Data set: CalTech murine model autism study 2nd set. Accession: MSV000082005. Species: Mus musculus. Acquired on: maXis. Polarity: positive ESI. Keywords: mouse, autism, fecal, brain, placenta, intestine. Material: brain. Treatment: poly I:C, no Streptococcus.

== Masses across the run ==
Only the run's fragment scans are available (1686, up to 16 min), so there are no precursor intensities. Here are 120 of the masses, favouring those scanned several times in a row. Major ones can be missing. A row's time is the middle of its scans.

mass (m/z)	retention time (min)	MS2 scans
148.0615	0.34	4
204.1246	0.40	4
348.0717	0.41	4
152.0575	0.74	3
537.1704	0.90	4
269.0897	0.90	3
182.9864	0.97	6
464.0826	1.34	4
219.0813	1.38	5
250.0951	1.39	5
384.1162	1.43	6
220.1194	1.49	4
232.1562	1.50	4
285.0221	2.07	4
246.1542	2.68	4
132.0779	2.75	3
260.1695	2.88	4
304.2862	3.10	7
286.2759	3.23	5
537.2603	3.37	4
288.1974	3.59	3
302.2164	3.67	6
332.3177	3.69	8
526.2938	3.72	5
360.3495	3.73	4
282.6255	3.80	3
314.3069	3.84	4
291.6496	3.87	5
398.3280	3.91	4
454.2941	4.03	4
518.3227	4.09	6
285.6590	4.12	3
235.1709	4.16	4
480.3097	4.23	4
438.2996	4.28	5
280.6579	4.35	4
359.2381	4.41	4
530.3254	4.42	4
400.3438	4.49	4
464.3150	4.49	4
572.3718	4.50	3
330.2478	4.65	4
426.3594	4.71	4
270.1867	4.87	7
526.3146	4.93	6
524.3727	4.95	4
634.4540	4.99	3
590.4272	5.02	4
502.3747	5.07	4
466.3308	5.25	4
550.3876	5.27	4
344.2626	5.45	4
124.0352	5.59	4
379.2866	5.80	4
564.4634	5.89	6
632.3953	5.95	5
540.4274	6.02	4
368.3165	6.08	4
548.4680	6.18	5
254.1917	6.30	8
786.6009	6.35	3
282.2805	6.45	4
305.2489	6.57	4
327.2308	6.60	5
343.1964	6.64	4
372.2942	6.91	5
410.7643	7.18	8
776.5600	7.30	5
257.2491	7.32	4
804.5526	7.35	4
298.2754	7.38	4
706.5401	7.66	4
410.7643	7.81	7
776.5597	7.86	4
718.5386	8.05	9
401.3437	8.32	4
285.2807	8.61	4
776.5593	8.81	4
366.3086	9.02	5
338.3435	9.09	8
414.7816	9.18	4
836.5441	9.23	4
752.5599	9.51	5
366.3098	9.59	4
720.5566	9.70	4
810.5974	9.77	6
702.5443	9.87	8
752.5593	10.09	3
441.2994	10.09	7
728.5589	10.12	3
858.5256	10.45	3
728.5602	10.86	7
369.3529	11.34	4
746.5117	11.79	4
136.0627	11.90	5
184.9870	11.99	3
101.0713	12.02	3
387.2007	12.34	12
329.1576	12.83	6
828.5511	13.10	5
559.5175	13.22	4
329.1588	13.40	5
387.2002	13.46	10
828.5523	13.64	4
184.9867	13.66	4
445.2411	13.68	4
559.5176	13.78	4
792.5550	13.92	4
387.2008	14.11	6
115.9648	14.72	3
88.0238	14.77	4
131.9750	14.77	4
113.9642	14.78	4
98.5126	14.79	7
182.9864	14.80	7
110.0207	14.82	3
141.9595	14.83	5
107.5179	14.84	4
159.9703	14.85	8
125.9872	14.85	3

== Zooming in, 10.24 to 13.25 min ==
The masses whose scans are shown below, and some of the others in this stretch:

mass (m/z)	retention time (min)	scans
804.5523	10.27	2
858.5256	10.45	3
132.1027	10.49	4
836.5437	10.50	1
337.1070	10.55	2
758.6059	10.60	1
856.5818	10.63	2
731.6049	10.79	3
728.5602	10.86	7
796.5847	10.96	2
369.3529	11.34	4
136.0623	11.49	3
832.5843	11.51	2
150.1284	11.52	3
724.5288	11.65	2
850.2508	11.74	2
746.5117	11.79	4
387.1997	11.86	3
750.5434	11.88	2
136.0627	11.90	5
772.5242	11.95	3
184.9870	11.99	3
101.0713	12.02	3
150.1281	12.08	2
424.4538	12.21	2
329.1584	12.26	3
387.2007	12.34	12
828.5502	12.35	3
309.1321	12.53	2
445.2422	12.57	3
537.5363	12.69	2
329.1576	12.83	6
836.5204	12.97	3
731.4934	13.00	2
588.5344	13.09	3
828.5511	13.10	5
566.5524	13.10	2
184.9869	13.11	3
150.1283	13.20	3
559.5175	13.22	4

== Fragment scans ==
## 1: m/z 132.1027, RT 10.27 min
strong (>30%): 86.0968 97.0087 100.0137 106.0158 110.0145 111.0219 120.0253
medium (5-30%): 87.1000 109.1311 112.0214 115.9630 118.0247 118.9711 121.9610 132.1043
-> Tentative composition C6H14NO2+. Much of the strong signal is not assigned to this ion.

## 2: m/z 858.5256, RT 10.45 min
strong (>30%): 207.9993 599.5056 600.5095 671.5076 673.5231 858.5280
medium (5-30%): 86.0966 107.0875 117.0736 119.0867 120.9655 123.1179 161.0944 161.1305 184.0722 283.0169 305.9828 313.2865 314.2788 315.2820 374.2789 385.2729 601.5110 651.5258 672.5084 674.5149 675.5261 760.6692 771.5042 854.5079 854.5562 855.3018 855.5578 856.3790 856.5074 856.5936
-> Probably PS 40:6, C46H78NO10P, as [M+Na]+. A better scan would help confirm this. (p = 0.85).
Fragment ions: m/z 86.0966 C5H12N+ | m/z 119.0867 C9H11+ | m/z 123.1179 C9H15+ | m/z 161.0944 C9H14NaO+ | m/z 207.9993 C3H8NNaO6P+ | m/z 858.5280 C46H78NNaO10P+ precursor

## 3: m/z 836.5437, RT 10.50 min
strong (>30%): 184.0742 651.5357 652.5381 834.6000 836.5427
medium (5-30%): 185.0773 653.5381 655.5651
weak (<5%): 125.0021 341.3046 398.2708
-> Elutes with scan 2, and the two masses fit one molecule, C46H78NO10P, as [M+Na]+ there and [M+H]+ here. phosphatidylserine; PS 40:6; C46H78NO10P; [M+H]+.

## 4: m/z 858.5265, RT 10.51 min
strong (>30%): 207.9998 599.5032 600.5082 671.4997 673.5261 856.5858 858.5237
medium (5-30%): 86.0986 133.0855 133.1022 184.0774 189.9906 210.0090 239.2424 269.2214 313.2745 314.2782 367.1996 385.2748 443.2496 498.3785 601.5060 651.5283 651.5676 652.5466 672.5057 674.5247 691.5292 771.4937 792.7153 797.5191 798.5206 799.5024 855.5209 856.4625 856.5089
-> phosphatidylserine; PS 42:9; C48H76NO10P; [M+H]+.
Fragment ions: m/z 133.1022 C10H13+ | m/z 184.0774 C12H10NO+ | m/z 189.9906 C5H5NO5P+ | m/z 313.2745 C19H37O3+ | m/z 443.2496 C29H33NO3+• | m/z 498.3785 C35H48NO+ | m/z 599.5032 C39H67O4+ | m/z 797.5191 C47H74O8P+ loss of CH3NO2 | m/z 858.5237 C48H77NO10P+ precursor

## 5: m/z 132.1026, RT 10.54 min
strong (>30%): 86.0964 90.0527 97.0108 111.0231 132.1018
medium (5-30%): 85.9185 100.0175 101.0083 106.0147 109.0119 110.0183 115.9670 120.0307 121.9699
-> Tentatively Leucine, CC(C)CC(N)C(=O)O or a related isomer (C6H13NO2, [M+H]+). Much of the strong signal is not assigned to this ion.

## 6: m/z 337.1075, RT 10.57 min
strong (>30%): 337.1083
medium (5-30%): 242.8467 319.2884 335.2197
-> Tentative composition C20H17O5+.

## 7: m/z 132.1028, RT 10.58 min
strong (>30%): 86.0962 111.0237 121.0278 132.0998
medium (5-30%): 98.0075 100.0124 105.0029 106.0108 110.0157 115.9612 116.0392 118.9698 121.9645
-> The ion is C6H14NO2+. A better scan would help confirm this. Much of the strong signal is not assigned to this ion.

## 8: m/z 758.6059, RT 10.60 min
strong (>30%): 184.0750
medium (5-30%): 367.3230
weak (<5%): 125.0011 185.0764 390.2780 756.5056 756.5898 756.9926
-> Tentative composition C43H85NO7P+. (p = 0.87). Class: Glycerophospholipids.
Fragment ions: m/z 125.0011 C2H6O4P+ | m/z 184.0750 C5H15NO4P+ | m/z 367.3230 C23H43O3+

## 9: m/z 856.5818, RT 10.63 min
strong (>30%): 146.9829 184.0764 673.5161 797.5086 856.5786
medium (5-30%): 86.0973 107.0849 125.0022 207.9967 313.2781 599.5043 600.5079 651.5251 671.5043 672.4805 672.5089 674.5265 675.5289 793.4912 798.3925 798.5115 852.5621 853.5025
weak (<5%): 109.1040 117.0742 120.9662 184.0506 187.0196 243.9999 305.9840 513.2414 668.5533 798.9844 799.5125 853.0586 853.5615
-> Mass differences fit C3H9N to 797.5086. Low-mass fragments fit 86.0973 C5H12N+.

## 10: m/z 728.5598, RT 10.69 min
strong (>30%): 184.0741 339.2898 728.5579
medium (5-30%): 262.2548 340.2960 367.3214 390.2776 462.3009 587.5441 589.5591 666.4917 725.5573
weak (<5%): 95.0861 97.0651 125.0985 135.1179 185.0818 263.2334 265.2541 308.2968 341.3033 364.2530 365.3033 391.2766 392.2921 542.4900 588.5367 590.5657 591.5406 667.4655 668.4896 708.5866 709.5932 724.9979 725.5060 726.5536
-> The ion is C41H79NO7P+. (p = 0.98).
Fragment ions: m/z 184.0741 C5H15NO4P+ | m/z 185.0818 C9H13O4+ | m/z 262.2548 C18H32N+ | m/z 339.2898 C21H39O3+ | m/z 367.3214 C23H43O3+ | m/z 390.2776 C20H41NO4P+ | m/z 462.3009 C23H45NO6P+ | m/z 587.5441 C39H71O3+ loss of C2H8NO4P | m/z 589.5591 C39H73O3+ loss of C2H6NO4P | m/z 666.4917 C38H69NO6P+ | m/z 728.5579 C41H79NO7P+ precursor

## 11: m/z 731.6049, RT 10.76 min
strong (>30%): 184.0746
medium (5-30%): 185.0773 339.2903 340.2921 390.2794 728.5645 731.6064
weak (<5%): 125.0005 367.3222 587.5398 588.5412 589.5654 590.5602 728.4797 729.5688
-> SM 36:1;O2, C41H83N2O6P, [M+H]+; sphingomyelin by its class-specific fragments.
Fragment ions: m/z 125.0005 C2H6O4P+ | m/z 184.0746 C5H15NO4P+ | m/z 339.2903 C21H39O3+ | m/z 731.6064 C41H84N2O6P+ precursor

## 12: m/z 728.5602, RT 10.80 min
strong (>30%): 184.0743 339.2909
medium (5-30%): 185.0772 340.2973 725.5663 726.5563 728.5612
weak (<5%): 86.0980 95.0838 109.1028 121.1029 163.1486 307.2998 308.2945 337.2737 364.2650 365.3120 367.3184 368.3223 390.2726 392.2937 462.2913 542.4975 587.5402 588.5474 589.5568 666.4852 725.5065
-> The ion is C41H79NO7P+. (p = 0.98). Class: Glycerophospholipids.
Fragment ions: m/z 184.0743 C5H15NO4P+ | m/z 307.2998 C21H39O+ | m/z 339.2909 C21H39O3+ | m/z 587.5402 C39H71O3+ loss of C2H8NO4P | m/z 589.5568 C39H73O3+ loss of C2H6NO4P | m/z 728.5612 C41H79NO7P+ precursor

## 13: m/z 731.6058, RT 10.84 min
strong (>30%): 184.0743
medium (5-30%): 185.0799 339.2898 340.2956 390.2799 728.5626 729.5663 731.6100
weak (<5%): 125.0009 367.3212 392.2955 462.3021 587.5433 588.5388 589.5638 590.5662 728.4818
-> [M+H]+ of SM 36:1;O2, C41H83N2O6P (rule-based lipid annotation).
Fragment ions: m/z 125.0009 C2H6O4P+ | m/z 184.0743 C5H15NO4P+ | m/z 339.2898 C21H39O3+ | m/z 731.6100 C41H84N2O6P+ precursor

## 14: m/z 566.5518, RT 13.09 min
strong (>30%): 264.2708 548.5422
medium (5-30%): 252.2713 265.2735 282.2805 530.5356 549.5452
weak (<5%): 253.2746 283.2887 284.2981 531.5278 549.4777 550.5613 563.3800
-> ceramide; Cer 18:1;O2/18:0; C36H71NO3; [M+H]+.
Fragment ions: m/z 252.2713 C17H34N+ | m/z 264.2708 C18H34N+ | m/z 282.2805 C18H36NO+ | m/z 548.5422 C36H70NO2+ loss of H2O

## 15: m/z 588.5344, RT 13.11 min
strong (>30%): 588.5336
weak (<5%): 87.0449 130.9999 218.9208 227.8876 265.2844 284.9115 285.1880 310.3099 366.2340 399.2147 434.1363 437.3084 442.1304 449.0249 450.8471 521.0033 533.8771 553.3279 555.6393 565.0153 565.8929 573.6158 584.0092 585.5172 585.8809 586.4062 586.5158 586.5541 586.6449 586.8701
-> Comes out with scan 14, and together they fit one molecule, C36H71NO3, as [M+H]+ there and [M+Na]+ here. That would make the ion C36H71NNaO3+.

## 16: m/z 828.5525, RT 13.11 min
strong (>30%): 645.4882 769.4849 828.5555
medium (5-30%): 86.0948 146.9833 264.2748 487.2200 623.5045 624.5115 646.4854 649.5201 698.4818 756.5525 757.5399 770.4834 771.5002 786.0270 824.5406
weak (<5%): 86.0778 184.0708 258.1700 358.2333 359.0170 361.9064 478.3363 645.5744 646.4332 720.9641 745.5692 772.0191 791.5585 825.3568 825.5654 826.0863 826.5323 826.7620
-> The ion is C46H80NNaO8P+. (p = 0.98). Class: Glycerophospholipids.
Fragment ions: m/z 146.9833 C2H5NaO4P+ | m/z 757.5399 C43H77NNaO6P+• | m/z 769.4849 C43H71NaO8P+ loss of C3H9N | m/z 771.5002 C43H73NaO8P+ loss of C3H7N | m/z 791.5585 C46H80O8P+ loss of NNa | m/z 828.5555 C46H80NNaO8P+ precursor

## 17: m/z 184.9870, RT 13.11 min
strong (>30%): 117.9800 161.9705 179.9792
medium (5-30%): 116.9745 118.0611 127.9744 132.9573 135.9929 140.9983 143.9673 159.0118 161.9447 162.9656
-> Reads as inorganic or metal-containing ion. (p = 0.80)

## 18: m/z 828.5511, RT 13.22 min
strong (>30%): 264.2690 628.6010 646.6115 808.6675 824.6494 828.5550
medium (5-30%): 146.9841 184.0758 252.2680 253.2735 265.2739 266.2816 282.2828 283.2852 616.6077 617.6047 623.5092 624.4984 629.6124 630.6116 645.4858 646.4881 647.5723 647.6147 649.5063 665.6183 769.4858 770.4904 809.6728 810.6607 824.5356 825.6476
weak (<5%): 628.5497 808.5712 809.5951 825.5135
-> Tentative composition C46H80NNaO8P+. A better scan would help confirm this.

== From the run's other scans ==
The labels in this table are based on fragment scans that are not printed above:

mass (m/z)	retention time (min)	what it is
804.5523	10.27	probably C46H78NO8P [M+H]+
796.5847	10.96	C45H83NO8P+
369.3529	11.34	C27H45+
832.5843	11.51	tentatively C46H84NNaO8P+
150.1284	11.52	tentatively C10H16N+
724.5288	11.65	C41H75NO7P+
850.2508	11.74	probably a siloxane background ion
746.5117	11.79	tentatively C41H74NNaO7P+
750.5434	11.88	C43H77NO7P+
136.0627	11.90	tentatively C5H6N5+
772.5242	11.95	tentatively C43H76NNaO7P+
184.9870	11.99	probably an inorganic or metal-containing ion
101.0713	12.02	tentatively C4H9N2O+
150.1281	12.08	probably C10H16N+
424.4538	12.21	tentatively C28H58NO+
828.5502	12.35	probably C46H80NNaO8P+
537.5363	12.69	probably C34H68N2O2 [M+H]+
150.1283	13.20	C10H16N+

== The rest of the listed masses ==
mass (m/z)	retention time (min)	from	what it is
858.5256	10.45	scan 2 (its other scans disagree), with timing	probably [M+Na]+ of the molecule that gives 836.5437 (PS 40:6)
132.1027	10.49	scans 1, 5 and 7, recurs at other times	tentatively Leucine or an isomer, C6H13NO2 [M+H]+ (the spectrum may be mixed) (perhaps background, or a peak's tail)
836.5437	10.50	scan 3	PS 40:6, C46H78NO10P [M+H]+
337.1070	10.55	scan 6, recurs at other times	tentatively C20H17O5+ (perhaps background, or a peak's tail)
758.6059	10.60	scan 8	tentatively C43H85NO7P+
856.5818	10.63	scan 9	unassigned
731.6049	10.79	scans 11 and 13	SM 36:1;O2, C41H83N2O6P [M+H]+
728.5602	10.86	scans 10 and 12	C41H79NO7P+
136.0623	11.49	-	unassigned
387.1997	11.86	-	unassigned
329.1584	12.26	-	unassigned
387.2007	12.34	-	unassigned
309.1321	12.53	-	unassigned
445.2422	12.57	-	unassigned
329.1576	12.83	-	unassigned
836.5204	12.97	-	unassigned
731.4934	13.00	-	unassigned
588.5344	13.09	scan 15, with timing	probably [M+Na]+ of the molecule that gives 566.5524 (Cer 18:1;O2/18:0)
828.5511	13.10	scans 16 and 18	C46H80NNaO8P+
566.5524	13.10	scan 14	Cer 18:1;O2/18:0, C36H71NO3 [M+H]+
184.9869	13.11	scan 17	probably an inorganic or metal-containing ion
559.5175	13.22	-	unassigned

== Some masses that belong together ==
- At 10.50 min, 2 masses probably come from one molecule, PS 40:6 (C46H78NO10P): 836.5437 [M+H]+ and 858.5256 [M+Na]+.
- At 13.10 min, 2 masses probably come from one molecule, Cer 18:1;O2/18:0 (C36H71NO3): 566.5524 [M+H]+ and 588.5344 [M+Na]+.